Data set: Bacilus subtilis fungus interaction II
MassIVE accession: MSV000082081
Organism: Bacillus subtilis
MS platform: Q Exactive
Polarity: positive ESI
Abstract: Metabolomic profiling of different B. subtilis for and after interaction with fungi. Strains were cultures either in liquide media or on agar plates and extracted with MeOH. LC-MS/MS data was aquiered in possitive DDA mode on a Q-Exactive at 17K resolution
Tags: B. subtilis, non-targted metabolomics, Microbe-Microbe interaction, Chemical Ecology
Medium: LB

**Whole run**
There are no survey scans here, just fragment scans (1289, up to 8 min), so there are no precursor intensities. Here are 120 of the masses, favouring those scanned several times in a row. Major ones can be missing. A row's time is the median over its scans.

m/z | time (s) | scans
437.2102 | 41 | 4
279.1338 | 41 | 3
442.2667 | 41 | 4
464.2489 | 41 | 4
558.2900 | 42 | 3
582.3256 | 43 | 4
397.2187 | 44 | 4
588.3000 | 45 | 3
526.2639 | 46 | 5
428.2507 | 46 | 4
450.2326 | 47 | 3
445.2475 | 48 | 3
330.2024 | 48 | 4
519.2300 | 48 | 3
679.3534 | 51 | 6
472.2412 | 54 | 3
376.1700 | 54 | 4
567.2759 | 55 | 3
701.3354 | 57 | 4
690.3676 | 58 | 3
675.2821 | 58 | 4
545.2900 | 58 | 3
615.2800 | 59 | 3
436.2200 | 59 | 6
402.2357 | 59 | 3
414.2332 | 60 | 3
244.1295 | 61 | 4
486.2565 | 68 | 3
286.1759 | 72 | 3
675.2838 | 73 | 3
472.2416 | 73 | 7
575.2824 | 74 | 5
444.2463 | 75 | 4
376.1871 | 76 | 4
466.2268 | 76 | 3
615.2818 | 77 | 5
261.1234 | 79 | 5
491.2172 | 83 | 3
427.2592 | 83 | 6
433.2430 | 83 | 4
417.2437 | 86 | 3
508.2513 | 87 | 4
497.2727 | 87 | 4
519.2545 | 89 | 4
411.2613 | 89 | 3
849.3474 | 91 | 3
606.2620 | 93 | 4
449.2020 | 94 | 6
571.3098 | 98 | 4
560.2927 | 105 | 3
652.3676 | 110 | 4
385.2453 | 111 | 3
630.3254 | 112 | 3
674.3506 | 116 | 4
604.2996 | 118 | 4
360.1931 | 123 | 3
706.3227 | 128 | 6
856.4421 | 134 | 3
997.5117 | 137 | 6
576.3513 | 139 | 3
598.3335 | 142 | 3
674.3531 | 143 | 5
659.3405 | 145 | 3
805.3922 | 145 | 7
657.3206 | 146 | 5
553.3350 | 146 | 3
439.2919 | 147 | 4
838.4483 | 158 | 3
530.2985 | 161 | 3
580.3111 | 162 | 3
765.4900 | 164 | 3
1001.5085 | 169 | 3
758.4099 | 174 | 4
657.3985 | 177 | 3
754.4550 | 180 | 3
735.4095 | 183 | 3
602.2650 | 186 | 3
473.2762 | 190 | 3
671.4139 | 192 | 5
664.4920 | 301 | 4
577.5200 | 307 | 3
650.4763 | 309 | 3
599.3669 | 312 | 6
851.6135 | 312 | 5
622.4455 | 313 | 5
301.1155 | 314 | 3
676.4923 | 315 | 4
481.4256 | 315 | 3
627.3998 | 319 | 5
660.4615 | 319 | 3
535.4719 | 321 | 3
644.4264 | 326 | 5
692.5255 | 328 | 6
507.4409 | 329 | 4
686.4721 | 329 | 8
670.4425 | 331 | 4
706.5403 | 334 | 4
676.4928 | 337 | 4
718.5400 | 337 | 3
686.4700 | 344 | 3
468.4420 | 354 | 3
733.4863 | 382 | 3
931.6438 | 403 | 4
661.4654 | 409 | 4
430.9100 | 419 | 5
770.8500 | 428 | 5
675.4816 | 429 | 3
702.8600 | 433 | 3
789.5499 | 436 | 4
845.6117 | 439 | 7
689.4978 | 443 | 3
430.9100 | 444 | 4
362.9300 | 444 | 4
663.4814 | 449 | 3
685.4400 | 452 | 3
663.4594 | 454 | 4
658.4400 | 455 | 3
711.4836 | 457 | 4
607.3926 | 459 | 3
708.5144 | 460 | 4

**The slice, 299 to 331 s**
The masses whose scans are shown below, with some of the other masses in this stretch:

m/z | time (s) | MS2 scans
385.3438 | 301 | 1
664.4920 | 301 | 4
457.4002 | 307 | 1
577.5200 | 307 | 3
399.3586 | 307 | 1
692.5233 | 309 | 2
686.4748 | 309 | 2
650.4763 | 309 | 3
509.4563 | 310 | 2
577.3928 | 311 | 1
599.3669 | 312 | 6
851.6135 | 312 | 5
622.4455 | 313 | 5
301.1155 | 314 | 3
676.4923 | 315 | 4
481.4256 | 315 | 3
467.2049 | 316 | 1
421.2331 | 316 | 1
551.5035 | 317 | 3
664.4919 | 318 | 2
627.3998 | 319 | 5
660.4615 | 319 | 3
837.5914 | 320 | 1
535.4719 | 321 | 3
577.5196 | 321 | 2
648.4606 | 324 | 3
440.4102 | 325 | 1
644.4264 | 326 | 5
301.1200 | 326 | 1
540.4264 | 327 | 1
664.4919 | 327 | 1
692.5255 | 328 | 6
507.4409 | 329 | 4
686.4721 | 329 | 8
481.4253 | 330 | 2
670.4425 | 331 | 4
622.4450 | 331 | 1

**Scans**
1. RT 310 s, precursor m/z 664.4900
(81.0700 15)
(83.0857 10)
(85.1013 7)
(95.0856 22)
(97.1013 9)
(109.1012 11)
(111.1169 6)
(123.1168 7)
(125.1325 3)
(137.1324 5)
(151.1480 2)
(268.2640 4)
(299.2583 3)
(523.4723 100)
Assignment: Assigned ions: 523.4723 C33H63O4+, 109.1012 C8H13+, 95.0856 C7H11+, 81.0700 C6H9+. phosphatidylethanolamine; PE 30:0; C35H70NO8P; [M+H]+. Sum composition; the individual chains are not resolved.

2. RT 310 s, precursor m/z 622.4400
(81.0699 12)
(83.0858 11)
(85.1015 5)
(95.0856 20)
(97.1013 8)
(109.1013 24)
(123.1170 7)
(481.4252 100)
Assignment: Fragment formulas: 481.4252 C30H57O4+, 109.1013 C8H13+, 97.1013 C7H13+, 95.0856 C7H11+, 83.0858 C6H11+, 81.0699 C6H9+. The ion is C32H65NO8P+.

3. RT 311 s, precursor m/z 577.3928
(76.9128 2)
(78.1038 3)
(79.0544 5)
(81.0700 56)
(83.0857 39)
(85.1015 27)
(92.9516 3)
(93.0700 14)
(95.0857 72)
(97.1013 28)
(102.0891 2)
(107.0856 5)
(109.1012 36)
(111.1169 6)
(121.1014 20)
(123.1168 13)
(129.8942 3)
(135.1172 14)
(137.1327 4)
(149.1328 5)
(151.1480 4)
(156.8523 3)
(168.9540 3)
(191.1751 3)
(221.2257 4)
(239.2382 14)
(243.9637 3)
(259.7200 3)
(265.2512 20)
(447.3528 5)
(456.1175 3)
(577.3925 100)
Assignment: By mass alone: 109.1012 C8H13+, 97.1013 C7H13+, 95.0857 C7H11+, 83.0857 C6H11+, 81.0700 C6H9+. Formula: undetermined. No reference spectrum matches.

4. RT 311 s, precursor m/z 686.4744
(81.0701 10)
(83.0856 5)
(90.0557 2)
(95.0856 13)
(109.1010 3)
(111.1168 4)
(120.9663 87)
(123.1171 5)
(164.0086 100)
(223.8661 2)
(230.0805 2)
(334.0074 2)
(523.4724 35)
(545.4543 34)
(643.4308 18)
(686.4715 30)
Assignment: Assigned product ions: 643.4308 C33H65NaO8P+, 545.4543 C33H62NaO4+, 164.0086 C2H8NNaO4P+. Likely formula C35H70NO8P ([M+Na]+, ion C35H70NNaO8P+). Likely class: Glycerophospholipids.

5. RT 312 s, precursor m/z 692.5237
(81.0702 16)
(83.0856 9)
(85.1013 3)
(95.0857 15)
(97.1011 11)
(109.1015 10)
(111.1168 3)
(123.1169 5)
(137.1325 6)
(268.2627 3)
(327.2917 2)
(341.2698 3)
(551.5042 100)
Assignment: Fragments: 551.5042 C35H67O4+, 109.1015 C8H13+, 97.1011 C7H13+, 95.0857 C7H11+, 83.0856 C6H11+, 81.0702 C6H9+. [M+H]+ of PE 32:0, C37H74NO8P (rule-based lipid annotation). Sum composition; the individual chains are not resolved.

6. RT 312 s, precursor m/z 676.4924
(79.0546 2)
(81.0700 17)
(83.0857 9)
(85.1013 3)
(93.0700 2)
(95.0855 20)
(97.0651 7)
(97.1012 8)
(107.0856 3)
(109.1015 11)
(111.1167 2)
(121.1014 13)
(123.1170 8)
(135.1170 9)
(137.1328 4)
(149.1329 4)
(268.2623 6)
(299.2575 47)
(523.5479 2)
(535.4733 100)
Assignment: [M+H]+ of PE 31:1, C36H70NO8P (rule-based lipid annotation).

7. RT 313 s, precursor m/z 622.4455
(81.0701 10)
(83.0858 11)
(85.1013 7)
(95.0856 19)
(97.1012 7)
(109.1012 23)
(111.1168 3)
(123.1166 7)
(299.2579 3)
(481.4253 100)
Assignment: Lipid: PE 27:0 (C32H64NO8P, [M+H]+).

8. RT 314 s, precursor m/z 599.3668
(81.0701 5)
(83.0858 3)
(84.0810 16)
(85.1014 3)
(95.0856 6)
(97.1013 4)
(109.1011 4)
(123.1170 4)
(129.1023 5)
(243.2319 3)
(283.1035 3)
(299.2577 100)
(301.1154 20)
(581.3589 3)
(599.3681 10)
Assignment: By mass alone: 95.0856 C7H11+, 84.0810 C5H10N+. Possible markers: 84.0810 (lysine or pipecolate immonium). Formula candidates: C29H51N4O9+, score 0.13. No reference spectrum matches.

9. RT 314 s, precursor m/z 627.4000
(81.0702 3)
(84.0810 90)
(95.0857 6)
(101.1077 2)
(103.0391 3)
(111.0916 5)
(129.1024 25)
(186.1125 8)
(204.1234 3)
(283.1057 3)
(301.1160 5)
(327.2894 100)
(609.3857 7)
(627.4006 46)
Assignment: By mass alone: 129.1024 C6H13N2O+, 111.0916 C6H11N2+, 95.0857 C7H11+, 84.0810 C5H10N+. Possible markers: 84.0810 (lysine or pipecolate immonium). Formula candidates: C36H55N2O7+, score 0.36. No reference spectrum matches.

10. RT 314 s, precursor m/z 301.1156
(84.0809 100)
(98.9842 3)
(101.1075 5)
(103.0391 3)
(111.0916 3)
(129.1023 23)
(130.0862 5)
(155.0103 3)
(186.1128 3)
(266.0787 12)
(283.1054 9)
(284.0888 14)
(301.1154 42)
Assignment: Losses from the precursor: NH3 to 284.0888, H2O + NH3 to 266.0787. Likely formula C9H21N2O7P ([M+H]+, ion C9H22N2O7P+).
Chance of each structure for C9H21N2O7P [M+H]+: 0.18 NCCCCC(N)C(=O)OCC(O)COP(=O)(O)O (in silico) | 0.82 none of these

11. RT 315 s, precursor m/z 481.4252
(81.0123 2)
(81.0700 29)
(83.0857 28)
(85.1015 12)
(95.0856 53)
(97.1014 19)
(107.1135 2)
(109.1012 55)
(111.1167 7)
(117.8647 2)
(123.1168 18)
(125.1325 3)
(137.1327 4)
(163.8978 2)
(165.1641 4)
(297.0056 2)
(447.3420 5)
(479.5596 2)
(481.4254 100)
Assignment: The ion is C30H57O4+.

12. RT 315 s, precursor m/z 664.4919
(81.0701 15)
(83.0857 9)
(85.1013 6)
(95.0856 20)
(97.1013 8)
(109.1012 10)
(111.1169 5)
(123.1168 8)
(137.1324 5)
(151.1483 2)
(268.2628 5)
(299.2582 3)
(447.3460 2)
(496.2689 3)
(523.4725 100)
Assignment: Assigned product ions: 523.4725 C33H63O4+, 109.1012 C8H13+, 97.1013 C7H13+, 95.0856 C7H11+, 83.0857 C6H11+, 81.0701 C6H9+. PE 30:0, C35H70NO8P, [M+H]+; phosphatidylethanolamine by its class-specific fragments. Sum composition; the individual chains are not resolved.

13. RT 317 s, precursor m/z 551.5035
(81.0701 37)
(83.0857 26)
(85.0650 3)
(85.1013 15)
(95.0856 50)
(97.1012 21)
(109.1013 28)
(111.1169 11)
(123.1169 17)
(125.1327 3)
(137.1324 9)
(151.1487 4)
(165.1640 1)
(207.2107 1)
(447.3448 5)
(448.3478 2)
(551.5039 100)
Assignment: Assigned product ions: 95.0856 C7H11+, 81.0701 C6H9+. Best ion formula, uncertain: C35H67O4+.

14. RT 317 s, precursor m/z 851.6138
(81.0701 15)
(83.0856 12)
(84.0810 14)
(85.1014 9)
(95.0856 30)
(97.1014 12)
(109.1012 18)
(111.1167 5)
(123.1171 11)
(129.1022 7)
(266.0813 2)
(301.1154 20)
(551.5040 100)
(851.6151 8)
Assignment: Likely formula C44H87N2O11P ([M+H]+, ion C44H88N2O11P+). Likely class: Glycerophospholipids.
Chance of each structure for C44H87N2O11P [M+H]+: 0.29 CCC(C)CCCCCCCCCCCCC(=O)OCC(COP(=O)(O)OCC(O)COC(=O)C(N)CCCCN)OC(=O)CCCCCCCCCCC(C)CC | 0.17 CCCCCCCCCCCCCCCC(=O)OCC(COP(=O)(O)OCC(O)COC(=O)C(N)CCCCN)OC(=O)CCCCCCCCCCCCCCC | 0.13 CCCCCCCCCCCCCCCCC(=O)OCC(COP(=O)(O)OCC(O)COC(=O)C(N)CCCCN)OC(=O)CCCCCCCCCCCCCC | 0.41 none of these

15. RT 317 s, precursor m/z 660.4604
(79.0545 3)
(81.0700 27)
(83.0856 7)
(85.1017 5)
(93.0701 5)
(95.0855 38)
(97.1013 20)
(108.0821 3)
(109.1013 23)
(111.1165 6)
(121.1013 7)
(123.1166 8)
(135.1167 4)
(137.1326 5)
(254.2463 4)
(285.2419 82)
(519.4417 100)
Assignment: Assigned ions: 519.4417 C33H59O4+, 285.2419 C17H33O3+, 95.0855 C7H11+, 81.0700 C6H9+. PE 30:2, C35H66NO8P, [M+H]+; phosphatidylethanolamine by its class-specific fragments. Only the total of carbons and double bonds is known.

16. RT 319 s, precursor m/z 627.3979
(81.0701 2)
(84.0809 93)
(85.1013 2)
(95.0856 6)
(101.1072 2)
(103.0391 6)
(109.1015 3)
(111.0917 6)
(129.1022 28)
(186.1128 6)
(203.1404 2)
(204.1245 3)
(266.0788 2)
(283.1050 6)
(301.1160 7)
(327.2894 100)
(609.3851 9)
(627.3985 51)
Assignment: By mass alone: 111.0917 C6H11N2+, 103.0391 C4H7O3+, 95.0856 C7H11+, 84.0809 C5H10N+. Possible markers: 84.0809 (lysine or pipecolate immonium). Formula candidates: C31H55N4O9+, score 0.84; C34H56N2NaO7+, score 0.09. Top candidate: [M+H]+ of C31H54N4O9. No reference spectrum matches.

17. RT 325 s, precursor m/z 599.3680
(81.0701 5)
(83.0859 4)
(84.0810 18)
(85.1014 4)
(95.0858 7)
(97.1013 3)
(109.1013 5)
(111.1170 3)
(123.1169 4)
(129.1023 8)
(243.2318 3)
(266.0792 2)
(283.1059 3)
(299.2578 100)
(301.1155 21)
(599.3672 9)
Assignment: By mass alone: 95.0858 C7H11+, 84.0810 C5H10N+, 81.0701 C6H9+. Possible markers: 84.0810 (lysine or pipecolate immonium). Formula: undetermined. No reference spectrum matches.

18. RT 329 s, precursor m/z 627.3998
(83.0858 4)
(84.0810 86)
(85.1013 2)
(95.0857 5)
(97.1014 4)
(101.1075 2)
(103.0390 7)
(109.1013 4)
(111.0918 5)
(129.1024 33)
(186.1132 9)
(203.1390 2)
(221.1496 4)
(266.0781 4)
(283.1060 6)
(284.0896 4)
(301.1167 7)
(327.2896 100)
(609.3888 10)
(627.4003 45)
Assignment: Losses from the precursor: H2O to 609.3888. By mass alone: 129.1024 C6H13N2O+, 111.0918 C6H11N2+, 103.0390 C4H7O3+, 84.0810 C5H10N+. Possible markers: 84.0810 (lysine or pipecolate immonium). Formula candidates: C36H55N2O7+, score 0.33. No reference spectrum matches.

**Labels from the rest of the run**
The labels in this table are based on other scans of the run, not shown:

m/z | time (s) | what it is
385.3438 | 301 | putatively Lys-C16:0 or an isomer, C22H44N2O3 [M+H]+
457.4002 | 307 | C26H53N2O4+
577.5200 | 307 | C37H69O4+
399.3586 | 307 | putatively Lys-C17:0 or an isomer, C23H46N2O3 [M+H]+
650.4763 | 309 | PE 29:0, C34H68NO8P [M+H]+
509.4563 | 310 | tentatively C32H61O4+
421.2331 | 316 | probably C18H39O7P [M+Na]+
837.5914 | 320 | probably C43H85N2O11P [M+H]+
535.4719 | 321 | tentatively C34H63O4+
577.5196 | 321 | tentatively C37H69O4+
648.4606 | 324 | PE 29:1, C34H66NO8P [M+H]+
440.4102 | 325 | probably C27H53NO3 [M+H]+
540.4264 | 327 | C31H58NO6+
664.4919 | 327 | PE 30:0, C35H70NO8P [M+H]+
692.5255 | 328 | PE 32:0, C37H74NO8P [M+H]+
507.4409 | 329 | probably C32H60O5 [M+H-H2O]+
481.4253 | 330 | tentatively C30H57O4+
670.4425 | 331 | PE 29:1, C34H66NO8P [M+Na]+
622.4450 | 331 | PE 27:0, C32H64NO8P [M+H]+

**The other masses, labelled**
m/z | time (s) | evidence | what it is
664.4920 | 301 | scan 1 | PE 30:0, C35H70NO8P [M+H]+
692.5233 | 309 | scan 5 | PE 32:0, C37H74NO8P [M+H]+
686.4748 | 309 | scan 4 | probably C35H70NO8P [M+Na]+
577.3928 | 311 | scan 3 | unknown
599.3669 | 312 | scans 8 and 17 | unknown
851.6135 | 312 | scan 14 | probably C44H87N2O11P [M+H]+
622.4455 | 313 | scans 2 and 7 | PE 27:0, C32H64NO8P [M+H]+
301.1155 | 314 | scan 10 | probably C9H21N2O7P [M+H]+
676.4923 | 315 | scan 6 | PE 31:1, C36H70NO8P [M+H]+
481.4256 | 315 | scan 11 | C30H57O4+
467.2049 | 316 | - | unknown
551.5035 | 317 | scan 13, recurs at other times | tentatively C35H67O4+ (perhaps background, or a peak's tail)
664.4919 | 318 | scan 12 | PE 30:0, C35H70NO8P [M+H]+
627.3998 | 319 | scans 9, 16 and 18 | unknown
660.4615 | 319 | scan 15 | PE 30:2, C35H66NO8P [M+H]+
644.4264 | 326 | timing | probably [M+Na]+ of the molecule that gives 622.4450 (PE 27:0)
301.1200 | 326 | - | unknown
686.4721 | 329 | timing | probably [M+Na]+ of the molecule that gives 664.4919 (PE 30:0)

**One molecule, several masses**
- At 327 s, 2 masses probably come from one molecule, PE 30:0 (C35H70NO8P): 664.4919 [M+H]+ and 686.4721 [M+Na]+.
- At 331 s, 2 masses probably come from one molecule, PE 27:0 (C32H64NO8P): 622.4450 [M+H]+ and 644.4264 [M+Na]+.